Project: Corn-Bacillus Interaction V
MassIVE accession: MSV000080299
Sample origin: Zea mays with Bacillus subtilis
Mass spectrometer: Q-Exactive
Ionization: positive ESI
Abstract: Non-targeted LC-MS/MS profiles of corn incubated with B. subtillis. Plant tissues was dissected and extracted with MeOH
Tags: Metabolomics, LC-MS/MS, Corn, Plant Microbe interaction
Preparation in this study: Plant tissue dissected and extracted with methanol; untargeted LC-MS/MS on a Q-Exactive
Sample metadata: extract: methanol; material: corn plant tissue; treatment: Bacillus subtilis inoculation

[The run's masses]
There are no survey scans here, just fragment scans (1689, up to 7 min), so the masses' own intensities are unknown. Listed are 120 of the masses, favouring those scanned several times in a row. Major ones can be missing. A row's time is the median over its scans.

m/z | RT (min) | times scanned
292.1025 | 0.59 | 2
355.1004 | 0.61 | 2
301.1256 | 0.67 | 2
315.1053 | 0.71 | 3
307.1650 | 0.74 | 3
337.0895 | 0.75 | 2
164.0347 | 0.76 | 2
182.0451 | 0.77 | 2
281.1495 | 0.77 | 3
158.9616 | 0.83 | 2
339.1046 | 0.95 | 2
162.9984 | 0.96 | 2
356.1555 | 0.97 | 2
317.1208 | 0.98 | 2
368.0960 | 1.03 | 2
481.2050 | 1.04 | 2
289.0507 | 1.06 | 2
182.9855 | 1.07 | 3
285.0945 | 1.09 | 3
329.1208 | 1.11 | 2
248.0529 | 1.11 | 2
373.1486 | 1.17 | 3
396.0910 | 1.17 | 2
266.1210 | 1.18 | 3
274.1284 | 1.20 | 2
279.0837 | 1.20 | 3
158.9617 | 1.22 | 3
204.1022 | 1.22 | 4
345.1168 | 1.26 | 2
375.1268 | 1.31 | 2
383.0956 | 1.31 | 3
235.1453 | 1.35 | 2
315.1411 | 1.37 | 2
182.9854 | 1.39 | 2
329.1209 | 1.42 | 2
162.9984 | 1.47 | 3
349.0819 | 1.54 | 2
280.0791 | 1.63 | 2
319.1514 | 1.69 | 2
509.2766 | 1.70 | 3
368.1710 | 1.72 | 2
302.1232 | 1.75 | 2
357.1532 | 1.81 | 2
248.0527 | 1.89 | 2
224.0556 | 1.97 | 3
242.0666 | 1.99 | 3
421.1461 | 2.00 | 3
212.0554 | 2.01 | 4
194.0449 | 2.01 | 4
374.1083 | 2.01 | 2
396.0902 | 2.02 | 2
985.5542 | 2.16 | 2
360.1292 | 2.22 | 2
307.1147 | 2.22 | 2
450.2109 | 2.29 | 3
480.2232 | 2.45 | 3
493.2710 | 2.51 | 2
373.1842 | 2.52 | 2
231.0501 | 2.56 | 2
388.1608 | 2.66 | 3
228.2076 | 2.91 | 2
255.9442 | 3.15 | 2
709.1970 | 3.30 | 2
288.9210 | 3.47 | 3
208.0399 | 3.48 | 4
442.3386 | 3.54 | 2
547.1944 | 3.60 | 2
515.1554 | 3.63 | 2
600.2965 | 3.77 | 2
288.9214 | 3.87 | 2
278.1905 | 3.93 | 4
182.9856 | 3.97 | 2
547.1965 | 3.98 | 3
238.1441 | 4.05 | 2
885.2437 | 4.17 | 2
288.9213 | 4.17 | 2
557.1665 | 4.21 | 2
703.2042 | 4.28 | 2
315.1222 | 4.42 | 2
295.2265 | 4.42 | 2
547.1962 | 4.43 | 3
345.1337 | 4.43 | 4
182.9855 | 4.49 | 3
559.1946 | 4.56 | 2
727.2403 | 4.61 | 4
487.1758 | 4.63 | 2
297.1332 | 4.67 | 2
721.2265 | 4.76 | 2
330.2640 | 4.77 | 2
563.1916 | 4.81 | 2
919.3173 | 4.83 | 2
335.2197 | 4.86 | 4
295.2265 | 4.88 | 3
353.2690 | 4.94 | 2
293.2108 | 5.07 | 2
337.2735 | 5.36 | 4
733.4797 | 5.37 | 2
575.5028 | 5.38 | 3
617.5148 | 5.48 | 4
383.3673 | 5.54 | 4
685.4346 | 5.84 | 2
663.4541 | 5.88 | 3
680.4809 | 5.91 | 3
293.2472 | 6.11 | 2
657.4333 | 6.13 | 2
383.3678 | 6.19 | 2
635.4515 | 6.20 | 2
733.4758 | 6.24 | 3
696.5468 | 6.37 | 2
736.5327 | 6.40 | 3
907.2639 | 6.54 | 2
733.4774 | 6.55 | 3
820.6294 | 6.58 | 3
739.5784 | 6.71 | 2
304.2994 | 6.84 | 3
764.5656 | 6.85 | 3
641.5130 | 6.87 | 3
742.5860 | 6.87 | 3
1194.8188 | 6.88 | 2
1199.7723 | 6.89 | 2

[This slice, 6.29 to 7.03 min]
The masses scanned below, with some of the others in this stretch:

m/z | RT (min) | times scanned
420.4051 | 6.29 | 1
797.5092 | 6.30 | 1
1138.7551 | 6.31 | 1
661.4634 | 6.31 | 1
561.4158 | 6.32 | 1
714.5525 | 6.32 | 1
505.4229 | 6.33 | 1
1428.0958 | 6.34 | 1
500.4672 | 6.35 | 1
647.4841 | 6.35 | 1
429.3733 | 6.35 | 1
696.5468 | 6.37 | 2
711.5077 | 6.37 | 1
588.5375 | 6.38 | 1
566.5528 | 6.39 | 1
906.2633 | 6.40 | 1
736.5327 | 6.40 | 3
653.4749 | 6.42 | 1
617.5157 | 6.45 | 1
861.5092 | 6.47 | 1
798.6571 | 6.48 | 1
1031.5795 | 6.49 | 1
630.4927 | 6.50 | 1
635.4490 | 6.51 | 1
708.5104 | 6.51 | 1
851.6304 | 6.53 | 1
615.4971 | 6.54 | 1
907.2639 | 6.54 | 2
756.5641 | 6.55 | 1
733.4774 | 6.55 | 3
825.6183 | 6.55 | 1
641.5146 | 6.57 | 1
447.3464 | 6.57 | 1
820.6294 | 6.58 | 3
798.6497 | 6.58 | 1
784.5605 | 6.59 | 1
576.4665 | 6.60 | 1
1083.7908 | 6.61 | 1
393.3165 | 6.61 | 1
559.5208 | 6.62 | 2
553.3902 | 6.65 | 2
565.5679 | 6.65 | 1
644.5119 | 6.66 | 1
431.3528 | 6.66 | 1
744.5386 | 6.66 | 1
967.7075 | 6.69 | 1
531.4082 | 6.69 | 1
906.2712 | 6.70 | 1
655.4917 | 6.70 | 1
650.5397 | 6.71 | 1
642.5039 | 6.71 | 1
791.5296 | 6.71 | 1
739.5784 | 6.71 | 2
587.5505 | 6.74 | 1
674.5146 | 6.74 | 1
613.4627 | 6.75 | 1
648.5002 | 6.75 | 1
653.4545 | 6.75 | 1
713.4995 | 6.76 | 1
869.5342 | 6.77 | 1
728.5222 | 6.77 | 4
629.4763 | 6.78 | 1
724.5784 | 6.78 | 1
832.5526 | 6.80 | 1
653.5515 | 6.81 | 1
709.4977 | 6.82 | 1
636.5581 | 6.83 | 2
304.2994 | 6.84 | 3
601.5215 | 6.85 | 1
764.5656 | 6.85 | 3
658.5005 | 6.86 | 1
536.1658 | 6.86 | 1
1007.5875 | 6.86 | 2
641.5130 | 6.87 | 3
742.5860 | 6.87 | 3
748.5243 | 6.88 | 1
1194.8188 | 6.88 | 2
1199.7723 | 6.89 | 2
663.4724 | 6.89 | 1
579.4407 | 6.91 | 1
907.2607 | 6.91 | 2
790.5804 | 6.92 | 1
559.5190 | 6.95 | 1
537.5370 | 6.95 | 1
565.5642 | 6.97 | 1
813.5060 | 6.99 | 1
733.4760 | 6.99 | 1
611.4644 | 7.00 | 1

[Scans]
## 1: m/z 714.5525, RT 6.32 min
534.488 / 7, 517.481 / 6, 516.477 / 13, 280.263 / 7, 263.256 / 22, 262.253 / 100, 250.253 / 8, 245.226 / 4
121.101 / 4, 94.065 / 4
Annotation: Tentatively the lipid HexCer 34:2;O3 (C40H75NO9, [M+H]+).

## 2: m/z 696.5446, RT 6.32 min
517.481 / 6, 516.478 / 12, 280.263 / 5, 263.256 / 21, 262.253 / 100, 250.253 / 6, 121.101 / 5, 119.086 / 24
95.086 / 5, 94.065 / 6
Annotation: Tentatively the lipid HexCer 34:3;O2 (C40H73NO8, [M+H]+).

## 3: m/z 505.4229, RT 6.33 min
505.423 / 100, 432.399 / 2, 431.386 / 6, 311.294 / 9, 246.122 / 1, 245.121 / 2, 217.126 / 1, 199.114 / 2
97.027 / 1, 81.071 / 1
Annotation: C30H58NaO4+; most likely C30H58O4 as [M+Na]+. No structure assigned. Another ion of the same compound would help confirm this.

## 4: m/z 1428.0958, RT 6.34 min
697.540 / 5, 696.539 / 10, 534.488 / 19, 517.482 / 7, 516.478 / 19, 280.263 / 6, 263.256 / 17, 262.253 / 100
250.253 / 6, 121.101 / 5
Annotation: Appears at about the same time as scan 1, and the two masses fit one molecule, C40H75NO9, as [M+H]+ there and [2M+H]+ here. Tentatively the lipid HexCer 34:2;O3 (C40H75NO9, [2M+H]+). Another ion of the same compound would help confirm this.

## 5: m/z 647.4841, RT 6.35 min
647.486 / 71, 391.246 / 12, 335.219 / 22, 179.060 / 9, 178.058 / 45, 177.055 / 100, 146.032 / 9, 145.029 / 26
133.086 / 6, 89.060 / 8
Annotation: C37H68NaO7+; most likely C37H68O7 as [M+Na]+. No structure assigned. Class: Glycerolipids. This scan alone may not settle the call.

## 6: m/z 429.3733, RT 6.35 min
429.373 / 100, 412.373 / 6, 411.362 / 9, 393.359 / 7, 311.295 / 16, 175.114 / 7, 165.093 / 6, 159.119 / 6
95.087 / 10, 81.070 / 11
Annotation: Mass differences fit H2O to 411.362. Composition C29H49O2+; not identified further.

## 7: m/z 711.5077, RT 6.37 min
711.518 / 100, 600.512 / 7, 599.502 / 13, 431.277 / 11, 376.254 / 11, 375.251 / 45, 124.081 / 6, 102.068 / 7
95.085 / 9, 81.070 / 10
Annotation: Small ions: 95.085 C7H11+, 81.070 C6H9+. Formula: undetermined. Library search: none.

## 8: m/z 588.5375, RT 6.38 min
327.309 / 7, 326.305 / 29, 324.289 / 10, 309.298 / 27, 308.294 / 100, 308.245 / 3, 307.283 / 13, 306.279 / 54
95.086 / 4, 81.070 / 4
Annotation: C38H70NO3+; most likely C38H69NO3 as [M+H]+. No structure assigned.
Chance of each structure for C38H69NO3 [M+H]+:
- 0.14 CCCCCC=CCC=CCCCCCCCC(=O)NCCOC(=O)CCCCCCCC=CCCCCCCCC (in silico)
- 0.86 something else

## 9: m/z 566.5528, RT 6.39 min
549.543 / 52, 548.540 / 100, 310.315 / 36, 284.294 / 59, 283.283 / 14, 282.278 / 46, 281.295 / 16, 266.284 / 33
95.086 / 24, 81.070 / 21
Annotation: Mass differences fit H2O to 548.540. Tentatively the lipid Cer 36:1;O2 (C36H71NO3, [M+H]+).

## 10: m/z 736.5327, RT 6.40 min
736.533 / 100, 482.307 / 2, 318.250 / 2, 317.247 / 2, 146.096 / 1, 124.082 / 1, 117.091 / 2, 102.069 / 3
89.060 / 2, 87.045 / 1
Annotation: Comes out with scan 1, and the two masses fit one molecule, C40H75NO9, as [M+H]+ there and [M+Na]+ here. That would make the ion C40H75NNaO9+.

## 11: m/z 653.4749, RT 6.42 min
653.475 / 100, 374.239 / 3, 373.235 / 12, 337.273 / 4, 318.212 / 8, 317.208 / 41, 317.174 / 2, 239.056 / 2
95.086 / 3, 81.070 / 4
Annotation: C39H66NaO6+; most likely C39H66O6 as [M+Na]+. No structure assigned.

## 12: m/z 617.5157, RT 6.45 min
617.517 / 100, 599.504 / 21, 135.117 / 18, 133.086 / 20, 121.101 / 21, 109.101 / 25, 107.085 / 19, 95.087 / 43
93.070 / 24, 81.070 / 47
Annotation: Mass differences fit H2O to 599.504. Ion formula probably C39H69O5+.

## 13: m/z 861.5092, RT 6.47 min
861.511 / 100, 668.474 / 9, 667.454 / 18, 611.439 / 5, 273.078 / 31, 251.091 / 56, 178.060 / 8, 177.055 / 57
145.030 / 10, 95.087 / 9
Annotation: Formula: undetermined. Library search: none.

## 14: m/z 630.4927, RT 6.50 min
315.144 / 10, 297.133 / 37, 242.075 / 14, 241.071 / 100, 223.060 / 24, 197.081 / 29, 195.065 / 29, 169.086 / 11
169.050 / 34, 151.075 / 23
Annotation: C35H68NO8+; most likely C35H64O8 as [M+NH4]+. No structure assigned.

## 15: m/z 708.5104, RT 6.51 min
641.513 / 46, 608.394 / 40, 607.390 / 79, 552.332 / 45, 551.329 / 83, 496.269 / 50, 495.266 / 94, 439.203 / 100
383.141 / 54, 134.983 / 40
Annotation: Formula: undetermined. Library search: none.

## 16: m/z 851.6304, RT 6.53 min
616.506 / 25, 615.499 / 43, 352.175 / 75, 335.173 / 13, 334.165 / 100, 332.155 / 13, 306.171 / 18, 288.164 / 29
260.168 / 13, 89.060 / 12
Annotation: Small ions: 89.060 C4H9O2+. Formula: undetermined. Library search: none.

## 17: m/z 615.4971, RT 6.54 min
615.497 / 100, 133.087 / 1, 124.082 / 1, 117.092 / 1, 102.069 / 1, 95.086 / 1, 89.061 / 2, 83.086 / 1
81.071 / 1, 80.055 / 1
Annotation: Ion formula probably C39H67O5+.

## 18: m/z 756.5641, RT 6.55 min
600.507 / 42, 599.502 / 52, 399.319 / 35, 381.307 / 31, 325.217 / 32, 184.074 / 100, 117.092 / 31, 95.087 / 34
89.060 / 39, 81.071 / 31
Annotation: Small ions: 89.060 C4H9O2+, 81.071 C6H9+. Possible markers: 89.060 (polyethylene glycol unit). Formula: undetermined. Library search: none.

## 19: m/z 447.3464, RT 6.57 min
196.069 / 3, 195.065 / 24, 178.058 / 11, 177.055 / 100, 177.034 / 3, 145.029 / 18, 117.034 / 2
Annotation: Tentatively octadecyl (E)-3-(4-hydroxy-3-methoxyphenyl)prop-2-enoate, CCCCCCCCCCCCCCCCCCOC(=O)C=Cc1ccc(O)c(OC)c1 or a related isomer (C28H46O4, [M+H]+).

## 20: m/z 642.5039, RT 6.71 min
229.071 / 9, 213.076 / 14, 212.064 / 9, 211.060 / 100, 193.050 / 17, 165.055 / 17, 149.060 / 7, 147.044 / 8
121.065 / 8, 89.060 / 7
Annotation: Ion formula probably C38H69NNaO5+. Another ion of the same compound would help confirm this.

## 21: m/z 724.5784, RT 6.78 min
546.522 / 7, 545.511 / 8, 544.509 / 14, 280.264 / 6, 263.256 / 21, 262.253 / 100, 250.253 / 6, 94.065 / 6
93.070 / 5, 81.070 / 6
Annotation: Likely the lipid HexCer 36:3;O2 (C42H77NO8, [M+H]+).

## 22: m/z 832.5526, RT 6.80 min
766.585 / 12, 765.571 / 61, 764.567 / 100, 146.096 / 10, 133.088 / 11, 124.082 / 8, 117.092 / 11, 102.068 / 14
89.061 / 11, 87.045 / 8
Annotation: Small ions: 89.061 C4H9O2+, 87.045 C4H7O2+. Formula: undetermined. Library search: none.

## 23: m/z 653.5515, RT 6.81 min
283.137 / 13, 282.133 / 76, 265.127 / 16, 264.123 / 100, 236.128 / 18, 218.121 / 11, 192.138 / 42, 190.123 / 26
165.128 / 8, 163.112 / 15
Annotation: Small ions: 165.128 C11H17O+, 163.112 C11H15O+. Formula: undetermined. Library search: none.

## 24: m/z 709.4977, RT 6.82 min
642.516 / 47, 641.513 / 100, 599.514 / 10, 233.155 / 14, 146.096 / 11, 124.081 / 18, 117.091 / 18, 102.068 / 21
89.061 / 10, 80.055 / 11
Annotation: Small ions: 146.096 C10H12N+, 117.091 C6H13O2+, 89.061 C4H9O2+. Formula: undetermined. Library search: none.

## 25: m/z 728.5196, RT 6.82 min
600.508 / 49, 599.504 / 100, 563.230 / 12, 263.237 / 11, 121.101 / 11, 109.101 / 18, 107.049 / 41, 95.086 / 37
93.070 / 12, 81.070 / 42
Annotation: Ion formula probably C40H75NO8P+.

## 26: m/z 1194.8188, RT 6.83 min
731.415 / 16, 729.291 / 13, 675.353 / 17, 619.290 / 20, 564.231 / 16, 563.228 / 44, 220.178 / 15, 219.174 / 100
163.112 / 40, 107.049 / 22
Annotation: [M+NH4]+ of C73H108O12, probably Antioxidant 1010, CC(C)(C)c1cc(CCC(=O)OCC(COC(=O)CCc2cc(C(C)(C)C)c(O)c(C(C)(C)C)c2)(COC(=O)CCc2cc(C(C)(C)C)c(O)c(C(C)(C)C)c2)COC(=O)CCc2cc(C(C)(C)C)c(O)c(C(C)(C)C)c2)cc(C(C)(C)C)c1O.
Chance of each structure for C73H108O12 [M+NH4]+:
- 0.84 Antioxidant 1010, CC(C)(C)c1cc(CCC(=O)OCC(COC(=O)CCc2cc(C(C)(C)C)c(O)c(C(C)(C)C)c2)(COC(=O)CCc2cc(C(C)(C)C)c(O)c(C(C)(C)C)c2)COC(=O)CCc2cc(C(C)(C)C)c(O)c(C(C)(C)C)c2)cc(C(C)(C)C)c1O
- 0.16 something else

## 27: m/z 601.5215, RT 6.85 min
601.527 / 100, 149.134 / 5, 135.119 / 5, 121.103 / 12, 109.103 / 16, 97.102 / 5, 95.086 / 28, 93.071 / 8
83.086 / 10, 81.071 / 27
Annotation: Small ions: 97.102 C7H13+, 95.086 C7H11+, 93.071 C7H9+. Formula: undetermined. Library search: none.

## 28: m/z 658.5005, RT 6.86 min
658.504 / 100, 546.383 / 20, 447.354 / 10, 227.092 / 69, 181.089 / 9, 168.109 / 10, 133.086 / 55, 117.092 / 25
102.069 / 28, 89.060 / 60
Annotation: Small ions: 133.086 C6H13O3+, 89.060 C4H9O2+. Possible markers: 133.086 (polyethylene glycol unit), 89.060 (polyethylene glycol unit). Formula: undetermined. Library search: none.

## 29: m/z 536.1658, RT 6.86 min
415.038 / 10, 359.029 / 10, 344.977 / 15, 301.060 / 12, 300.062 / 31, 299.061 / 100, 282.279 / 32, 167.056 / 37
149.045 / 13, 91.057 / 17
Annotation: Reads as siloxane background ion.

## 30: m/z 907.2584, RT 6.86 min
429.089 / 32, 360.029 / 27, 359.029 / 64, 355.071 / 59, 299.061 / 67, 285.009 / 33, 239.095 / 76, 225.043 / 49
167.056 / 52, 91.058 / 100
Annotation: Reads as siloxane background ion.

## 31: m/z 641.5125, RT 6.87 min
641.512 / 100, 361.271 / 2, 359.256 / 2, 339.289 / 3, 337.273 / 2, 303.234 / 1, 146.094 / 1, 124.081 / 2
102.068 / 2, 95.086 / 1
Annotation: Ion formula probably C39H70NaO5+.

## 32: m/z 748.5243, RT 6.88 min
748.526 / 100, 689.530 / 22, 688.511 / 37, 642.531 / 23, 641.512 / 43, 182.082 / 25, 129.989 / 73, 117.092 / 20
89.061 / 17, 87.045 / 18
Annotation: Formula: undetermined. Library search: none.

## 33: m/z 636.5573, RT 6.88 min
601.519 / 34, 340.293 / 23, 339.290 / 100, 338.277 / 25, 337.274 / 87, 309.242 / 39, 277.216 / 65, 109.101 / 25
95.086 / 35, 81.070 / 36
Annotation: Lipid: DG 36:3 (C39H70O5, [M+NH4]+).

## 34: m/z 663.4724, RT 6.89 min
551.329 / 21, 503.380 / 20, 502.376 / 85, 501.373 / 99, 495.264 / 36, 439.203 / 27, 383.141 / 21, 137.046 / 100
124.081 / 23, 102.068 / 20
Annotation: Formula: undetermined. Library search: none.

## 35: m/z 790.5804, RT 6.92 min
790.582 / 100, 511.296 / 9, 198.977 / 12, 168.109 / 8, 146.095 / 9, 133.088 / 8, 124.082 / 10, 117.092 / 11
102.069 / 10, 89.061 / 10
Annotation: Composition C44H81NNaO9+; not identified further. Another ion of the same compound would help confirm this.

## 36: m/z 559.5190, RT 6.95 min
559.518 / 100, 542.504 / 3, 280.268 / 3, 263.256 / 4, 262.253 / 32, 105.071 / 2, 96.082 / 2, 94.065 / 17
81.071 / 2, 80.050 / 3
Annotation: C34H68N2NaO2+; most likely C34H68N2O2 as [M+Na]+. No structure assigned. Another ion of the same compound would help confirm this.

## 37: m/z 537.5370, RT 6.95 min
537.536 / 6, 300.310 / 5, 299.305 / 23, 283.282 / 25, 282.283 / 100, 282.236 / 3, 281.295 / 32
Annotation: Appears at about the same time as scan 36, and together they fit one molecule, C34H68N2O2, as [M+Na]+ there and [M+H]+ here. So this ion is probably C34H69N2O2+.

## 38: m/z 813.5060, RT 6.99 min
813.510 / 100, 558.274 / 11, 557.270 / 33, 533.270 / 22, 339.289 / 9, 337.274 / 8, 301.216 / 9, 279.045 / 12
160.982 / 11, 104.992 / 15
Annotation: Formula: undetermined. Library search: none.

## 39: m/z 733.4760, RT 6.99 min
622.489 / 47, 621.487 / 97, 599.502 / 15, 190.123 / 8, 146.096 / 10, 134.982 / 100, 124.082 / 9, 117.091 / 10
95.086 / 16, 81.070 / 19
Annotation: Tentatively CCCCCC=CCC=CCCCCCCCC(=O)OCC(COP(=O)(O)OC)OC(=O)CCCCCCCC=CCC=CCCCCC or a related isomer (C40H71O8P, [M+Na]+). This scan alone may not settle the call.

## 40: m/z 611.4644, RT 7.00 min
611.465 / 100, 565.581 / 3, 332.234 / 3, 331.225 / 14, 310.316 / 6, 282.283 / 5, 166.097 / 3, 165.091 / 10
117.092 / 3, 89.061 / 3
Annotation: Ion formula probably C37H64NaO5+.

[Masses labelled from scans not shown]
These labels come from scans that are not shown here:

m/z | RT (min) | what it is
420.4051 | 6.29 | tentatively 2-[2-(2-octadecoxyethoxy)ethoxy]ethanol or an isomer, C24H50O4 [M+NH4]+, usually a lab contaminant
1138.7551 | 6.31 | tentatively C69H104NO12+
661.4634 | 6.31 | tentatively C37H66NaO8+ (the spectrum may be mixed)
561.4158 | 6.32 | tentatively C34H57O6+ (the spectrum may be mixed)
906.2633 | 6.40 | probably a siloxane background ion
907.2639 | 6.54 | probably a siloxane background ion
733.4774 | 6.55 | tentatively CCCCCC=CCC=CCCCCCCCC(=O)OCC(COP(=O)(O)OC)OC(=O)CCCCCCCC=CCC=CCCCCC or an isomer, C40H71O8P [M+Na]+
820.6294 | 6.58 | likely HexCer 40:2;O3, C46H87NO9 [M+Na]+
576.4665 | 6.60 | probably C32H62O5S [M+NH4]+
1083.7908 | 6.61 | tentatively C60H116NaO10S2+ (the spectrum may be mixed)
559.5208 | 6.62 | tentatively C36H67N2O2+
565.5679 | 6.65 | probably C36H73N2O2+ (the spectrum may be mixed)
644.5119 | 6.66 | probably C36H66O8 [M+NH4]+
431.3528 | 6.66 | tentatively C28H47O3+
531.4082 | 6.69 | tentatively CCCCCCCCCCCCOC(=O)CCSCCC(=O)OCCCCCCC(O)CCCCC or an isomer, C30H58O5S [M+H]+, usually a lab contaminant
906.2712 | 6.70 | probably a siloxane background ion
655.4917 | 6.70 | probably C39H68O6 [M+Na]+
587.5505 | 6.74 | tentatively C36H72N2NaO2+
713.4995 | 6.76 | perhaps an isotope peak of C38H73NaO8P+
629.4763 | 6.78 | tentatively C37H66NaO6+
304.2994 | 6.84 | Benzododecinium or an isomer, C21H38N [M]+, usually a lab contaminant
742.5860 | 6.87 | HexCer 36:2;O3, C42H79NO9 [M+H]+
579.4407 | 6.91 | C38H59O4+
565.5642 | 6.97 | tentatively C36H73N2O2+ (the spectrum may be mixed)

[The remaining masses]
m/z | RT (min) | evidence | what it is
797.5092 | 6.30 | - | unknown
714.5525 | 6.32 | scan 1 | tentatively HexCer 34:2;O3, C40H75NO9 [M+H]+
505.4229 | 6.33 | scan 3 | probably C30H58O4 [M+Na]+
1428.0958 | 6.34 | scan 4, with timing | probably [2M+H]+ of the molecule that gives 714.5525 (tentatively HexCer 34:2;O3)
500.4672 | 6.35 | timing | probably [M+NH4]+ of the molecule that gives 505.4229 (C30H58O4)
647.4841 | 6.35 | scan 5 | probably C37H68O7 [M+Na]+
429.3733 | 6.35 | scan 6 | probably C29H49O2+
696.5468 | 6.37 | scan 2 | tentatively HexCer 34:3;O2, C40H73NO8 [M+H]+
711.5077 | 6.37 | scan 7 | unknown
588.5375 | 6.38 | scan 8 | probably C38H69NO3 [M+H]+
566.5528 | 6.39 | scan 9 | tentatively Cer 36:1;O2, C36H71NO3 [M+H]+
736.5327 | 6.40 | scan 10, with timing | probably [M+Na]+ of the molecule that gives 714.5525 (tentatively HexCer 34:2;O3)
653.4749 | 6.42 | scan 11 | probably C39H66O6 [M+Na]+
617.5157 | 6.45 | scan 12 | tentatively C39H69O5+
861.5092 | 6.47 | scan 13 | unknown
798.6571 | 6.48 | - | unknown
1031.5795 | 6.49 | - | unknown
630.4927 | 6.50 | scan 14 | probably C35H64O8 [M+NH4]+
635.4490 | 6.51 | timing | probably [M+Na]+ of the molecule that gives 630.4927 (C35H64O8)
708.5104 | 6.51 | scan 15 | unknown
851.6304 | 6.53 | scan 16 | unknown
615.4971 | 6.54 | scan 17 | tentatively C39H67O5+
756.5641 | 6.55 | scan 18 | unknown
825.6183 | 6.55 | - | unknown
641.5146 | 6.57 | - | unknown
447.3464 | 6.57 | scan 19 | tentatively octadecyl (E)-3-(4-hydroxy-3-methoxyphenyl)prop-2-enoate or an isomer, C28H46O4 [M+H]+
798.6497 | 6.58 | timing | probably [M+H]+ of the molecule that gives 820.6294 (likely HexCer 40:2;O3)
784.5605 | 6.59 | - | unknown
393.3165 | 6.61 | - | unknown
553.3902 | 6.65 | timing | probably [M+Na]+ of the molecule that gives 531.4082 (tentatively CCCCCCCCCCCCOC(=O)CCSCCC(=O)OCCCCCCC(O)CCCCC or an isomer), usually a lab contaminant
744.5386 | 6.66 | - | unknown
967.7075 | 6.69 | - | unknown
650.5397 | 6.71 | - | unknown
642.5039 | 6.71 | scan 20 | tentatively C38H69NNaO5+
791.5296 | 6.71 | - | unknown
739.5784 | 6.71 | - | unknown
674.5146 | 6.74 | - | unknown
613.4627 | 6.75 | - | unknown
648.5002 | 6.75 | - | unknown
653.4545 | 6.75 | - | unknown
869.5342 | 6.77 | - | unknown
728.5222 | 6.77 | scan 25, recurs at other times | tentatively C40H75NO8P+ (perhaps background, or a peak's tail)
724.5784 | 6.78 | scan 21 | likely HexCer 36:3;O2, C42H77NO8 [M+H]+
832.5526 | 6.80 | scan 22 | unknown
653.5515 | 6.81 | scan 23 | unknown
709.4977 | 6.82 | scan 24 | unknown
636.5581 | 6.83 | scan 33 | DG 36:3, C39H70O5 [M+NH4]+
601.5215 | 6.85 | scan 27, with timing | probably [M+H-H2O]+ of the molecule that gives 636.5581 (DG 36:3)
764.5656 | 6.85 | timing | probably [M+Na]+ of the molecule that gives 742.5860 (HexCer 36:2;O3)
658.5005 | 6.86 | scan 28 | unknown
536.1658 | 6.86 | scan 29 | probably a siloxane background ion
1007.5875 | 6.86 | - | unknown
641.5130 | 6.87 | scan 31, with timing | probably [M+Na]+ of the molecule that gives 636.5581 (DG 36:3)
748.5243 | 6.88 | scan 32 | unknown
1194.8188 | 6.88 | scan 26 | likely Antioxidant 1010, C73H108O12 [M+NH4]+, usually a lab contaminant
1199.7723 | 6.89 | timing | probably [M+Na]+ of the molecule that gives 1194.8188 (likely Antioxidant 1010), usually a lab contaminant
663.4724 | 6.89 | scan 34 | unknown
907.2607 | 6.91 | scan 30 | probably a siloxane background ion
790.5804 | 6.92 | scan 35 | probably C44H81NNaO9+
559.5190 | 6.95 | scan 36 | probably C34H68N2O2 [M+Na]+
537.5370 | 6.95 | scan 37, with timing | probably [M+H]+ of the molecule that gives 559.5190 (C34H68N2O2)
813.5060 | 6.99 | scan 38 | unknown
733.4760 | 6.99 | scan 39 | tentatively CCCCCC=CCC=CCCCCCCCC(=O)OCC(COP(=O)(O)OC)OC(=O)CCCCCCCC=CCC=CCCCCC or an isomer, C40H71O8P [M+Na]+
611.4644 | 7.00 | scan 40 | tentatively C37H64NaO5+

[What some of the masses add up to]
- At 6.32 min, 3 masses probably come from one molecule, tentatively HexCer 34:2;O3 (C40H75NO9): 714.5525 [M+H]+, 736.5327 [M+Na]+ and 1428.0958 [2M+H]+.
- At 6.33 min, 2 masses probably come from one molecule, C30H58O4: 505.4229 [M+Na]+ and 500.4672 [M+NH4]+.
- At 6.50 min, 2 masses probably come from one molecule, C35H64O8: 630.4927 [M+NH4]+ and 635.4490 [M+Na]+.
- At 6.58 min, 2 masses probably come from one molecule, likely HexCer 40:2;O3 (C46H87NO9): 820.6294 [M+Na]+ and 798.6497 [M+H]+.
- At 6.69 min, 2 masses probably come from one molecule, tentatively CCCCCCCCCCCCOC(=O)CCSCCC(=O)OCCCCCCC(O)CCCCC or an isomer (C30H58O5S), usually a lab contaminant: 531.4082 [M+H]+ and 553.3902 [M+Na]+.
- At 6.83 min, 3 masses probably come from one molecule, DG 36:3 (C39H70O5): 636.5581 [M+NH4]+, 641.5130 [M+Na]+ and 601.5215 [M+H-H2O]+.
- At 6.87 min, 2 masses probably come from one molecule, HexCer 36:2;O3 (C42H79NO9): 742.5860 [M+H]+ and 764.5656 [M+Na]+.
- At 6.88 min, 2 masses probably come from one molecule, likely Antioxidant 1010 (C73H108O12), usually a lab contaminant: 1194.8188 [M+NH4]+ and 1199.7723 [M+Na]+.
- At 6.95 min, 2 masses probably come from one molecule, C34H68N2O2: 559.5190 [M+Na]+ and 537.5370 [M+H]+.